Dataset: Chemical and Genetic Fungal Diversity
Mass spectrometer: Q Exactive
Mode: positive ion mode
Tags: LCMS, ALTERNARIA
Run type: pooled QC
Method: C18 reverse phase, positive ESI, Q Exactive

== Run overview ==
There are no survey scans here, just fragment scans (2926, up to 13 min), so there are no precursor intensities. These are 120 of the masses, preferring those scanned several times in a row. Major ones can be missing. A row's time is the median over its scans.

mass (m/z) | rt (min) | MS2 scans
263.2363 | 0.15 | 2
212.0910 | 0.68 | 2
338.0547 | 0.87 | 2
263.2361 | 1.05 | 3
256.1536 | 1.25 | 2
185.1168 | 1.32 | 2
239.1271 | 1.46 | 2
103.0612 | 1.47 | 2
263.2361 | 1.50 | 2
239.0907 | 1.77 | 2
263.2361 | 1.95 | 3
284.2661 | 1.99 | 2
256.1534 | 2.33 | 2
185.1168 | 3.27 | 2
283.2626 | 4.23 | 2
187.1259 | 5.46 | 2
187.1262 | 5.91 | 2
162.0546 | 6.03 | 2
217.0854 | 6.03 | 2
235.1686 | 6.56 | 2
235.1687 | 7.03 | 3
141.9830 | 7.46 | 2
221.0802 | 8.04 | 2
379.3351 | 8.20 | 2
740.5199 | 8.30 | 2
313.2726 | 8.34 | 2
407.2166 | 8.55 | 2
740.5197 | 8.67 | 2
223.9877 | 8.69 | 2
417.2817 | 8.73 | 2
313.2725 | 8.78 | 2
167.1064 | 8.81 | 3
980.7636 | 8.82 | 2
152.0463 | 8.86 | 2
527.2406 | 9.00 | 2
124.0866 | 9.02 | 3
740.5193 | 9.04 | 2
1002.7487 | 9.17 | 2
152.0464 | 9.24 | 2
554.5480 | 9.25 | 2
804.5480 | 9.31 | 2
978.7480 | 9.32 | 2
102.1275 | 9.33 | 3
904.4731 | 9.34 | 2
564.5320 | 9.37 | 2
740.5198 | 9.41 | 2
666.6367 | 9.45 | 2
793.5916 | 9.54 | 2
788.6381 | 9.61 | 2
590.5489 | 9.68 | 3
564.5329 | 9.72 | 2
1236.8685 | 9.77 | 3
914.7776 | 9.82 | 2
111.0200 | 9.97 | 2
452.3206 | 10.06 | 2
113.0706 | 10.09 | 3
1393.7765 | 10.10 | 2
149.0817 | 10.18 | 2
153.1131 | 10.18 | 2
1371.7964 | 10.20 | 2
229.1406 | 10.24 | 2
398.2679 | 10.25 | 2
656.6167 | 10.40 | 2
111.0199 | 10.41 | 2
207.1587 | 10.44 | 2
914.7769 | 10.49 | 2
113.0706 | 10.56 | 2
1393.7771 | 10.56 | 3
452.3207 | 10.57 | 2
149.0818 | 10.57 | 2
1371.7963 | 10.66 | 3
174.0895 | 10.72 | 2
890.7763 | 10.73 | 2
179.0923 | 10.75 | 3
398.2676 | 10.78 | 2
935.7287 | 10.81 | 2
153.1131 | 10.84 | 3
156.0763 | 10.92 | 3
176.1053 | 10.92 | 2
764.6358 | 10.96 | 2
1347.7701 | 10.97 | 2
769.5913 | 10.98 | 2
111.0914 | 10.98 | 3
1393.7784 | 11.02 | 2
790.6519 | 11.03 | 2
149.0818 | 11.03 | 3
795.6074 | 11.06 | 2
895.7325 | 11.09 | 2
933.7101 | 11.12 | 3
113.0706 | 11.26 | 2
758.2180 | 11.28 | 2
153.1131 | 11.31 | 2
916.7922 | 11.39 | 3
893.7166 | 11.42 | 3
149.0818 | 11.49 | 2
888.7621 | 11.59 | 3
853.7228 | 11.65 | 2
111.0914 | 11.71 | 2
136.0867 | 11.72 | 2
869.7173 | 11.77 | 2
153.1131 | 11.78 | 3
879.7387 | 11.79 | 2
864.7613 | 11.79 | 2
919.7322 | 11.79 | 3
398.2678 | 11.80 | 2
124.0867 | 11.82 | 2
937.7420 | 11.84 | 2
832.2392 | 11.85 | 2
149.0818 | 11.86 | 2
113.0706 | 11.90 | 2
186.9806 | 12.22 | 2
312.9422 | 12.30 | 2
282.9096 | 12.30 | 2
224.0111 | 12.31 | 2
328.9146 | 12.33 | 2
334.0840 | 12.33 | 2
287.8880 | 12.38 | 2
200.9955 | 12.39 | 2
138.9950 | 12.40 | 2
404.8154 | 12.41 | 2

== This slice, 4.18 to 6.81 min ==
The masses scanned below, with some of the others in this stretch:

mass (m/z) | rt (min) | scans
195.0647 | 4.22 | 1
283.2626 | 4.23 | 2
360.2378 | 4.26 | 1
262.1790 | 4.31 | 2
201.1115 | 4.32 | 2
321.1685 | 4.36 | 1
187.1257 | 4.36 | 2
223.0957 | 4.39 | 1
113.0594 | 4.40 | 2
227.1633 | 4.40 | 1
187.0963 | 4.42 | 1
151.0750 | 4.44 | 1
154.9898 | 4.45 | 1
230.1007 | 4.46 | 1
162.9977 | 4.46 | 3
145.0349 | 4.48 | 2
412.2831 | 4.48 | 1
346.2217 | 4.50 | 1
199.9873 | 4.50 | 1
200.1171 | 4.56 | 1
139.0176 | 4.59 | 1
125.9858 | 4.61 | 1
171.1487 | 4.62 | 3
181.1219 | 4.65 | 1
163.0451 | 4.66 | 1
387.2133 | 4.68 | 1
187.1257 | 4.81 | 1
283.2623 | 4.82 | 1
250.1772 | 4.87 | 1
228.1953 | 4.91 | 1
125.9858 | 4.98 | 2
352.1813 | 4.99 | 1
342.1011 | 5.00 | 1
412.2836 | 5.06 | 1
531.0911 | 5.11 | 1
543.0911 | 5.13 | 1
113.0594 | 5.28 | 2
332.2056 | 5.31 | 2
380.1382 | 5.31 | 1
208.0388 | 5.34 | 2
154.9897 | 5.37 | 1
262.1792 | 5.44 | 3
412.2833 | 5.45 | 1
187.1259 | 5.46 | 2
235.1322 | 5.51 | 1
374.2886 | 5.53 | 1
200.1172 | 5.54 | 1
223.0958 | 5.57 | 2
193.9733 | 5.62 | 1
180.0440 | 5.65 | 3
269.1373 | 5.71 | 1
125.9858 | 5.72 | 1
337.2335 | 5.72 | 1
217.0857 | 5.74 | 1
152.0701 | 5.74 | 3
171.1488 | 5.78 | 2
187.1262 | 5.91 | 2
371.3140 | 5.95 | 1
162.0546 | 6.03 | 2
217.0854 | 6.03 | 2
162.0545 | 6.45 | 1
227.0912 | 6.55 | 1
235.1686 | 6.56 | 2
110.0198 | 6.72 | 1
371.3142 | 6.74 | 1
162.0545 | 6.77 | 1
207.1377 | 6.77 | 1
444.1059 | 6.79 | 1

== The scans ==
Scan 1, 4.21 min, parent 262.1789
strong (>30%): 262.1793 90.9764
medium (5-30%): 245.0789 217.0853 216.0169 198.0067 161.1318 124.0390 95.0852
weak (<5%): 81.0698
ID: Composition C16H24NO2+; not identified further. A better scan would help confirm this.

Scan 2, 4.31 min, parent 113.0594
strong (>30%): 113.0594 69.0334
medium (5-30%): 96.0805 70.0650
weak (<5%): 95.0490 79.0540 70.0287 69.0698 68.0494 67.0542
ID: Fragments with one fitting formula: 79.0540 C6H7+, 70.0287 C3H4NO+, 69.0334 C4H5O+.

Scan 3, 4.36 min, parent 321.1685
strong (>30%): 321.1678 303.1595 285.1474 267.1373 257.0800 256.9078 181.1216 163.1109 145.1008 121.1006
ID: Ion C18H25O5+, likely [M+H]+ of C18H24O5; structure open. (p = 0.85).
Annotated peaks: m/z 121.1006 C9H13+; m/z 145.1008 C11H13+; m/z 163.1109 C11H15O+; m/z 181.1216 C11H17O2+; m/z 267.1373 C18H19O2+ (3 H2O lost); m/z 285.1474 C18H21O3+ (2 H2O lost); m/z 321.1678 C18H25O5+ precursor

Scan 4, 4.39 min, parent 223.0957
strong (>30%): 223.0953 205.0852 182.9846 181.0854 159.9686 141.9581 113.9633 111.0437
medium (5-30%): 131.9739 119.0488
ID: Ion C12H15O4+, likely [M+H]+ of C12H14O4; structure open.

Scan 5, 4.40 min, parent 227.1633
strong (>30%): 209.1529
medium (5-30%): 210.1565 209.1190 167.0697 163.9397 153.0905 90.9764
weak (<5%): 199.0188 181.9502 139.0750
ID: Ion C13H23O3+, likely [M+H]+ of C13H22O3; structure open. (p = 0.82).
Annotated peaks: m/z 153.0905 C9H13O2+ (C4H10O lost); m/z 209.1529 C13H21O2+ (H2O lost)

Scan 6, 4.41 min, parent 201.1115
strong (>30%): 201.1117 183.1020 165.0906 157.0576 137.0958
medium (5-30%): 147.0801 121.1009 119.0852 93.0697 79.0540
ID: Ion C10H17O4+, likely [M+H]+ of C10H16O4; structure open. (p = 0.90).
Annotated peaks: m/z 79.0540 C6H7+; m/z 93.0697 C7H9+; m/z 119.0852 C9H11+; m/z 121.1009 C9H13+ (CH4O4 lost); m/z 137.0958 C9H13O+ (CH2O2 + H2O lost); m/z 147.0801 C10H11O+ (3 H2O lost); m/z 165.0906 C10H13O2+ (2 H2O lost); m/z 183.1020 C10H15O3+ (H2O lost); m/z 201.1117 C10H17O4+ precursor

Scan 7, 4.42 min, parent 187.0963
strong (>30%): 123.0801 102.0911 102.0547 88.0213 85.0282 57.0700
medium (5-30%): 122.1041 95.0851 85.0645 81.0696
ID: Best ion formula, uncertain: C9H15O4+.

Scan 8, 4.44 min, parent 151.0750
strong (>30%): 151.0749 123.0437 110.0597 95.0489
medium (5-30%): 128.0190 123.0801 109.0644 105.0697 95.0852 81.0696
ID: Composition C9H11O2+; not identified further. (p = 0.94).
Annotated peaks: m/z 81.0696 C6H9+ (C3H2O2 lost); m/z 95.0489 C6H7O+ (C3H4O lost); m/z 95.0852 C7H11+ (C2O2 lost); m/z 105.0697 C8H9+ (CH2O2 lost); m/z 109.0644 C7H9O+ (C2H2O lost); m/z 123.0437 C7H7O2+ (C2H4 lost); m/z 123.0801 C8H11O+ (CO lost); m/z 151.0749 C9H11O2+ precursor

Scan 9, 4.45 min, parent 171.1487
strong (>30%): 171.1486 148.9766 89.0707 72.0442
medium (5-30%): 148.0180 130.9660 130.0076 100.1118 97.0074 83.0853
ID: Ion C9H19N2O+, likely [M+H]+ of C9H18N2O; structure open. (p = 0.86).
Annotated peaks: m/z 72.0442 C3H6NO+ (C6H13N lost); m/z 83.0853 C6H11+ (C3H8N2O lost); m/z 89.0707 C3H9N2O+ (C6H10 lost); m/z 100.1118 C6H14N+ (C3H5NO lost); m/z 171.1486 C9H19N2O+ precursor

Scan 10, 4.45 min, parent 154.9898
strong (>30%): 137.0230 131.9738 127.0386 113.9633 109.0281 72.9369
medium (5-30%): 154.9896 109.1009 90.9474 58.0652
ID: Reads as iron adduct ion (FeC4H7N2O+). (p = 0.93)

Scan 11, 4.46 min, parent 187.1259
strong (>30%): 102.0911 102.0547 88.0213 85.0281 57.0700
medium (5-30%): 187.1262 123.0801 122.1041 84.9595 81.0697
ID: Best ion formula, uncertain: C9H19N2S+. The call may need more than this one scan. Much of the strong signal is not assigned to this ion.

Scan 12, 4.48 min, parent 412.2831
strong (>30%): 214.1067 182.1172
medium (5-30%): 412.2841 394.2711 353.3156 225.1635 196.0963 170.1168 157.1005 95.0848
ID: Ion C26H38NO3+, likely [M+H]+ of C26H37NO3; structure open.

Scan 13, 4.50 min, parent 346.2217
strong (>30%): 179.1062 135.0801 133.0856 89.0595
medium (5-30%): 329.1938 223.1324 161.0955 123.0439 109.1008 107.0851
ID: [M+NH4]+ of C17H28O6; a weak lead is Cc1ccc(OCCOCCOCCOCCOCCO)cc1 or something close to it. (p = 0.51).
Chance of each structure for C17H28O6 [M+NH4]+: 0.33 Cc1ccc(OCCOCCOCCOCCOCCO)cc1; 0.04 Cc1cccc(OCCOCCOCCOCCOCCO)c1 (in silico); 0.03 Cc1ccccc1OCCOCCOCCOCCOCCO (in silico); 0.60 other
Annotated peaks: m/z 89.0595 C4H9O2+; m/z 107.0851 C8H11+; m/z 109.1008 C8H13+; m/z 123.0439 C7H7O2+; m/z 133.0856 C6H13O3+; m/z 135.0801 C9H11O+; m/z 161.0955 C11H13O+; m/z 179.1062 C11H15O2+

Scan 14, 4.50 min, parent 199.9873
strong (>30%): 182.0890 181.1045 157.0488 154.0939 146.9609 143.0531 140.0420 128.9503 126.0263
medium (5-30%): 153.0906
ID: Reads as iron adduct ion (FeC5H8N2O3+). A better scan would help confirm this. (p = 0.91)

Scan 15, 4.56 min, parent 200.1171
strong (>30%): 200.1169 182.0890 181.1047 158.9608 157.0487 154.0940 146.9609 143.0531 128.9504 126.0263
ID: Not annotated.

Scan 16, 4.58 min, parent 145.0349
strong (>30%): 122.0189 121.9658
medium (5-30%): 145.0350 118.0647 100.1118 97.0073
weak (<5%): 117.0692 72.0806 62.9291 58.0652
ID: Unknown.

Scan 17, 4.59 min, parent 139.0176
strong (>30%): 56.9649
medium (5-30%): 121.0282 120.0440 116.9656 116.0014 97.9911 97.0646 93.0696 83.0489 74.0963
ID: Reads as calcium adduct ion (CaC4H7N2O+). (p = 0.79)

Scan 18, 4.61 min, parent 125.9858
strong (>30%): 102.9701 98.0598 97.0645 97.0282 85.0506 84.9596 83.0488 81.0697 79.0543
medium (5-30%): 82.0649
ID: Unknown.

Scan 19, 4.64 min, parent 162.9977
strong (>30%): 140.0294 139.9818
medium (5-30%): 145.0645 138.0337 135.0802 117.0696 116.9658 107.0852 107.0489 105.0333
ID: No annotation.

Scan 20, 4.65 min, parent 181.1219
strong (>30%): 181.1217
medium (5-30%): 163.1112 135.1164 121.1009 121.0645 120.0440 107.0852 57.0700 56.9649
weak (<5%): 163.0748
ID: [M+H]+ of C11H16O2; best candidate, uncertain: Dihydroactinidiolide, CC1(C)CCCC2(C)OC(=O)C=C12. (p = 0.58).
Chance of each structure for C11H16O2 [M+H]+: 0.58 Dihydroactinidiolide, CC1(C)CCCC2(C)OC(=O)C=C12; 0.03 6,6,8-trimethyl-2-oxabicyclo[3.3.1]non-7-en-3-one, CC1=CC(C)(C)C2CC(=O)OC1C2; 0.03 5-(but-3-en-1-yl)-3-propylfuran-2(5H)-one, C=CCCC1C=C(CCC)C(=O)O1; 0.36 other
Annotated peaks: m/z 57.0700 C4H9+; m/z 107.0852 C8H11+ (C3H6O2 lost); m/z 121.0645 C8H9O+ (C3H8O lost); m/z 121.1009 C9H13+ (C2H4O2 lost); m/z 135.1164 C10H15+ (CH2O2 lost); m/z 163.1112 C11H15O+ (H2O lost); m/z 181.1217 C11H17O2+ precursor

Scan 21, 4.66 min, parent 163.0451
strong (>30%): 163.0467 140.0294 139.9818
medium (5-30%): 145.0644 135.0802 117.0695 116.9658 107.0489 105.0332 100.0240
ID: Fragments with one fitting formula: 117.0695 C9H9+.

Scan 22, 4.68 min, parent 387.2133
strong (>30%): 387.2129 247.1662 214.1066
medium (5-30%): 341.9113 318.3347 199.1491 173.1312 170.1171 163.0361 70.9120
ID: Ion C21H32NaO5+, likely [M+Na]+ of C21H32O5; structure open. (p = 0.81).
Chance of each structure for C21H32O5 [M+Na]+: 0.08 Talarolutin B, CC1CC(=O)C2=C(O1)OC1(C)CCC3C(C)(C)C(O)CC(O)C3(C)C1C2; 0.04 CC1CC(=O)C2=C(O1)OC1(C)C(O)CC3C(C)(C)C(O)CCC3(C)C1C2; 0.88 other
Annotated peaks: m/z 163.0361 C7H8NaO3+; m/z 173.1312 C13H17+; m/z 247.1662 C14H24NaO2+; m/z 387.2129 C21H32NaO5+ precursor

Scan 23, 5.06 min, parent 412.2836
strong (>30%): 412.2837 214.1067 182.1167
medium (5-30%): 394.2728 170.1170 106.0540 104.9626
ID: Ion C26H38NO3+, likely [M+H]+ of C26H37NO3; structure open.

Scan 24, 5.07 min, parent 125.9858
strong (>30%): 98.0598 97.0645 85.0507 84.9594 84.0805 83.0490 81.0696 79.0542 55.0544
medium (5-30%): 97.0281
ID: Unknown.

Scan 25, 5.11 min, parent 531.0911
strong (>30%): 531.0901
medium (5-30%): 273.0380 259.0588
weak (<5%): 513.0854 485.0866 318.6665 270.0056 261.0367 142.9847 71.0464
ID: Best ion formula, uncertain: C28H19O11+. (p = 0.86).
Chance of each structure for C28H18O11 [M+H]+: 0.20 dialtenuisol, COc1cc(O)c2c(=O)oc3c(-c4c(O)cc5c(c4O)c(=O)oc4cc(O)cc(C)c45)c(O)c(O)cc3c2c1; 0.03 Ustilaginoidin B, Cc1cc(O)c2c(O)c3c(O)cc(=O)c(-c4c(=O)cc(O)c5c(O)c6c(O)cc(CO)oc6cc45)c3cc2o1; 0.77 other
Annotated peaks: m/z 259.0588 C14H11O5+; m/z 273.0380 C14H9O6+; m/z 485.0866 C27H17O9+ (CH2O2 lost); m/z 531.0901 C28H19O11+ precursor

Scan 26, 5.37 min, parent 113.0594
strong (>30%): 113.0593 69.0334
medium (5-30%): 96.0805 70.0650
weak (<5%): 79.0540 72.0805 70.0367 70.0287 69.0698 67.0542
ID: Fragments with one fitting formula: 79.0540 C6H7+, 69.0334 C4H5O+.

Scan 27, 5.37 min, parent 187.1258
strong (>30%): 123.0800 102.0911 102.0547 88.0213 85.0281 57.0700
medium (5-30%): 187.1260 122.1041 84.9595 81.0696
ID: Best ion formula, uncertain: C9H19N2S+. The call may need more than this one scan. Much of the strong signal is not assigned to this ion.

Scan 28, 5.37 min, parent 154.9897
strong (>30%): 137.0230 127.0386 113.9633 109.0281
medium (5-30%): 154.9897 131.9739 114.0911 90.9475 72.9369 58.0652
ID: Reads as iron adduct ion (FeC4H7N2O+). A better scan would help confirm this. (p = 0.91)

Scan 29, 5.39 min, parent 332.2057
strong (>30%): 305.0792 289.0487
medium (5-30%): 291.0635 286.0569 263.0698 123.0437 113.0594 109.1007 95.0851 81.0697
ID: Best ion formula, uncertain: C16H30NO6+. The call may need more than this one scan. Much of the strong signal is not assigned to this ion.

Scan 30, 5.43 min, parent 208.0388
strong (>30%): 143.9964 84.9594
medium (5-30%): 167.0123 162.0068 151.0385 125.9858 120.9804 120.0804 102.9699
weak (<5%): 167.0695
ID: Reads as calcium adduct ion (CaC7H10N3O2+). A better scan would help confirm this. (p = 0.79)

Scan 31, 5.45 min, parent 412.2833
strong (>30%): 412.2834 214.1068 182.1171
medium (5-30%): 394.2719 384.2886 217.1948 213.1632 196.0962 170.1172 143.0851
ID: Composition C26H38NO3+; not identified further. (p = 0.99). Likely class: Prenol lipids.
Annotated peaks: m/z 143.0851 C11H11+; m/z 170.1172 C9H16NO2+; m/z 182.1171 C10H16NO2+; m/z 196.0962 C10H14NO3+; m/z 213.1632 C16H21+; m/z 217.1948 C16H25+; m/z 384.2886 C25H38NO2+ (CO lost); m/z 394.2719 C26H36NO2+ (H2O lost); m/z 412.2834 C26H38NO3+ precursor

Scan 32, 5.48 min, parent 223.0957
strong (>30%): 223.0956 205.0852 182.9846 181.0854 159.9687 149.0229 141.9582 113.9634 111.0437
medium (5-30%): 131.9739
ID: Ion C12H15O4+, likely [M+H]+ of C12H14O4; structure open.

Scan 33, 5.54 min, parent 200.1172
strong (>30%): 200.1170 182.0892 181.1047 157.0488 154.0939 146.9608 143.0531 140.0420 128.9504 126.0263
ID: Unknown.

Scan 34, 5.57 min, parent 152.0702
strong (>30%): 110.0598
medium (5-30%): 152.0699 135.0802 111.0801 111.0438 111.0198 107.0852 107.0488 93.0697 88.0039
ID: Ion C8H10NO2+, likely [M+H]+ of C8H9NO2; structure open. (p = 0.81).
Chance of each structure for C8H9NO2 [M+H]+: 0.17 Acetaminophen, CC(=O)Nc1ccc(O)cc1; 0.08 3-Acetamidophenol, CC(=O)Nc1cccc(O)c1; 0.75 other
Annotated peaks: m/z 93.0697 C7H9+ (CHNO2 lost); m/z 107.0488 C7H7O+ (CH3NO lost); m/z 110.0598 C6H8NO+ (C2H2O lost); m/z 111.0438 C6H7O2+ (C2H3N lost); m/z 152.0699 C8H10NO2+ precursor

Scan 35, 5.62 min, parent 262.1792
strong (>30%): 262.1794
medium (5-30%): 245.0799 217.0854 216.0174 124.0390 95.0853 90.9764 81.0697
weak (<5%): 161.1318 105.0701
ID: Ion C16H24NO2+, likely [M+H]+ of C16H23NO2; structure open. A better scan would help confirm this. (p = 0.79).
Annotated peaks: m/z 81.0697 C6H9+; m/z 95.0853 C7H11+; m/z 105.0701 C8H9+; m/z 124.0390 C6H6NO2+; m/z 161.1318 C12H17+; m/z 262.1794 C16H24NO2+ precursor

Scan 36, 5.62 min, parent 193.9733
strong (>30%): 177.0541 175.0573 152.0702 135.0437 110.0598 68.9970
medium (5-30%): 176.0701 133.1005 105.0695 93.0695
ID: No confident match or formula.

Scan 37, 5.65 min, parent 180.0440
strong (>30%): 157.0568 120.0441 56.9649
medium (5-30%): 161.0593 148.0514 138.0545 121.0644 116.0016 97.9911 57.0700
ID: Fragments with one fitting formula: 57.0700 C4H9+.

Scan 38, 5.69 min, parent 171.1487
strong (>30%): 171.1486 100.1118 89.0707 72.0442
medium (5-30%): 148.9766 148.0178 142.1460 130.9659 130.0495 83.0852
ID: Ion C9H19N2O+, likely [M+H]+ of C9H18N2O; structure open. (p = 0.86).
Annotated peaks: m/z 72.0442 C3H6NO+ (C6H13N lost); m/z 83.0852 C6H11+ (C3H8N2O lost); m/z 89.0707 C3H9N2O+ (C6H10 lost); m/z 100.1118 C6H14N+ (C3H5NO lost); m/z 171.1486 C9H19N2O+ precursor

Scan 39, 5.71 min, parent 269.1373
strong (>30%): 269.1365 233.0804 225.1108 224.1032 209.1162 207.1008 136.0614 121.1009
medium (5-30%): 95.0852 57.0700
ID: Ion C14H21O5+, likely [M+H]+ of C14H20O5; structure open. (p = 0.89).
Chance of each structure for C14H20O5 [M+H]+: 0.10 COc1cc(C(C)=CC(C)(O)C(C)O)oc(=O)c1C; 0.05 Chenopodolan A, COC1=C(C)OC2OC(C)=CC(C(C)(O)C(C)O)=C12; 0.85 other
Annotated peaks: m/z 57.0700 C4H9+; m/z 95.0852 C7H11+; m/z 121.1009 C9H13+; m/z 207.1008 C12H15O3+ (C2H6O2 lost); m/z 209.1162 C12H17O3+ (C2H4O2 lost); m/z 224.1032 C12H16O4+•; m/z 225.1108 C12H17O4+ (C2H4O lost); m/z 269.1365 C14H21O5+ precursor

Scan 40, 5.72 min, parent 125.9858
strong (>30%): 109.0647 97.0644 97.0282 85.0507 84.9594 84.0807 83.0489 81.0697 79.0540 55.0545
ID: Not annotated.

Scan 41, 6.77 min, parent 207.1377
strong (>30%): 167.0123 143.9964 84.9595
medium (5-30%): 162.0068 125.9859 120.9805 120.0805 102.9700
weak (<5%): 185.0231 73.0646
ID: Composition C13H19O2+; not identified further. A better scan would help confirm this. Much of the strong signal is not assigned to this ion.

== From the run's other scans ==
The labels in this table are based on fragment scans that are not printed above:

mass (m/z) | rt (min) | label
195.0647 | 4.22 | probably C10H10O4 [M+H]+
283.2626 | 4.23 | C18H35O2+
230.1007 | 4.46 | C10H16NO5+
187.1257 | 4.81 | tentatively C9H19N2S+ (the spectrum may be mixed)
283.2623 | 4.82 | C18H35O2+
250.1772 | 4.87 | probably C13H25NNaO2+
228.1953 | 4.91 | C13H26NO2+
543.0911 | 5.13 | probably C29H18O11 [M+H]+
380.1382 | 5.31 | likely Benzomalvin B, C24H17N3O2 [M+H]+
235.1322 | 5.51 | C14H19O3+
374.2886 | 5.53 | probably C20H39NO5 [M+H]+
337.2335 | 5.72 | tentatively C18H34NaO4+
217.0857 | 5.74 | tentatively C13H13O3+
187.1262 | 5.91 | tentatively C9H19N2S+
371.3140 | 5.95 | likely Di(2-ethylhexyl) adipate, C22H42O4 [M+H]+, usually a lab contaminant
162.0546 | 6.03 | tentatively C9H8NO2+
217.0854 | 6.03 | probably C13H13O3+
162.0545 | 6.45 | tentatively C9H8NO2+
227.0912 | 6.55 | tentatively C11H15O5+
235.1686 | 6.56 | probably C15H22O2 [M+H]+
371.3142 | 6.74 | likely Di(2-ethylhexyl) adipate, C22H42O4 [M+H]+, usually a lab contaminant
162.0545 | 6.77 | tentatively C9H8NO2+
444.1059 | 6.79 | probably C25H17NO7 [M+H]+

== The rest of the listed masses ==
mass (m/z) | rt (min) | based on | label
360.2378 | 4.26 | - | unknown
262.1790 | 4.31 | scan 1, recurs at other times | probably C16H24NO2+ (perhaps background, or a peak's tail)
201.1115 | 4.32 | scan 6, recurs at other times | probably C10H16O4 [M+H]+ (perhaps background, or a peak's tail)
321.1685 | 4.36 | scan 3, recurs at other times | probably C18H24O5 [M+H]+ (perhaps background, or a peak's tail)
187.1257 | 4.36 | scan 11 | tentatively C9H19N2S+ (the spectrum may be mixed)
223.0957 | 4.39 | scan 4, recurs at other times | probably C12H14O4 [M+H]+ (perhaps background, or a peak's tail)
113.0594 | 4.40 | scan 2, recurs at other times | unknown (perhaps background, or a peak's tail)
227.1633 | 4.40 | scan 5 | probably C13H22O3 [M+H]+
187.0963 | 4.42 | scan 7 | tentatively C9H15O4+
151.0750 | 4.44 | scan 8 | C9H11O2+
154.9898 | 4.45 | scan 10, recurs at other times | probably an iron adduct ion (perhaps background, or a peak's tail)
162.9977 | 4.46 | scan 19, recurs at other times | unknown (perhaps background, or a peak's tail)
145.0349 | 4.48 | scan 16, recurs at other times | unknown (perhaps background, or a peak's tail)
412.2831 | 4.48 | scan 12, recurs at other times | probably C26H37NO3 [M+H]+ (perhaps background, or a peak's tail)
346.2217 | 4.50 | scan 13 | tentatively Cc1ccc(OCCOCCOCCOCCOCCO)cc1 or an isomer, C17H28O6 [M+NH4]+, usually a lab contaminant
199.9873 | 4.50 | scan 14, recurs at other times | probably an iron adduct ion (perhaps background, or a peak's tail)
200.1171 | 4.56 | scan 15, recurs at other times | unknown (perhaps background, or a peak's tail)
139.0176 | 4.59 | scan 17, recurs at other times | probably a calcium adduct ion (perhaps background, or a peak's tail)
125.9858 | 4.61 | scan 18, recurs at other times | unknown (perhaps background, or a peak's tail)
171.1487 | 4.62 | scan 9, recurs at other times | probably C9H18N2O [M+H]+ (perhaps background, or a peak's tail)
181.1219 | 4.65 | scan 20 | tentatively Dihydroactinidiolide, C11H16O2 [M+H]+
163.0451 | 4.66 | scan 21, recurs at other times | unknown (perhaps background, or a peak's tail)
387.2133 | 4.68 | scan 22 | probably C21H32O5 [M+Na]+
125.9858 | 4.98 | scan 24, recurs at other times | unknown (perhaps background, or a peak's tail)
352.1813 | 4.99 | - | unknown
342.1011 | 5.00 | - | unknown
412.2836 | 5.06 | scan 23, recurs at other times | probably C26H37NO3 [M+H]+ (perhaps background, or a peak's tail)
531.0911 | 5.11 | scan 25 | tentatively C28H19O11+
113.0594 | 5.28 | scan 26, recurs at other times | unknown (perhaps background, or a peak's tail)
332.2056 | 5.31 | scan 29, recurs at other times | tentatively C16H30NO6+ (the spectrum may be mixed) (perhaps background, or a peak's tail)
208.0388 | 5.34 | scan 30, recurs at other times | probably a calcium adduct ion (perhaps background, or a peak's tail)
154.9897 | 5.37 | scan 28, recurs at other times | probably an iron adduct ion (perhaps background, or a peak's tail)
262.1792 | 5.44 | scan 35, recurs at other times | probably C16H23NO2 [M+H]+ (perhaps background, or a peak's tail)
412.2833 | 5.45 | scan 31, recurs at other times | C26H38NO3+ (perhaps background, or a peak's tail)
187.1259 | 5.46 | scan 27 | tentatively C9H19N2S+ (the spectrum may be mixed)
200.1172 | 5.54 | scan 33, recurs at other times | unknown (perhaps background, or a peak's tail)
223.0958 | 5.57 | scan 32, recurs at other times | probably C12H14O4 [M+H]+ (perhaps background, or a peak's tail)
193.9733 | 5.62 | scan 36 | unknown
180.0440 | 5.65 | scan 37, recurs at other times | unknown (perhaps background, or a peak's tail)
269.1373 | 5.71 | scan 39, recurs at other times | probably C14H20O5 [M+H]+ (perhaps background, or a peak's tail)
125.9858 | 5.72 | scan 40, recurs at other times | unknown (perhaps background, or a peak's tail)
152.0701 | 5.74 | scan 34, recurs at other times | probably C8H9NO2 [M+H]+ (perhaps background, or a peak's tail)
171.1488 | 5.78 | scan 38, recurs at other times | probably C9H18N2O [M+H]+ (perhaps background, or a peak's tail)
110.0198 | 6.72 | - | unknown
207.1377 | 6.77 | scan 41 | probably C13H19O2+ (the spectrum may be mixed)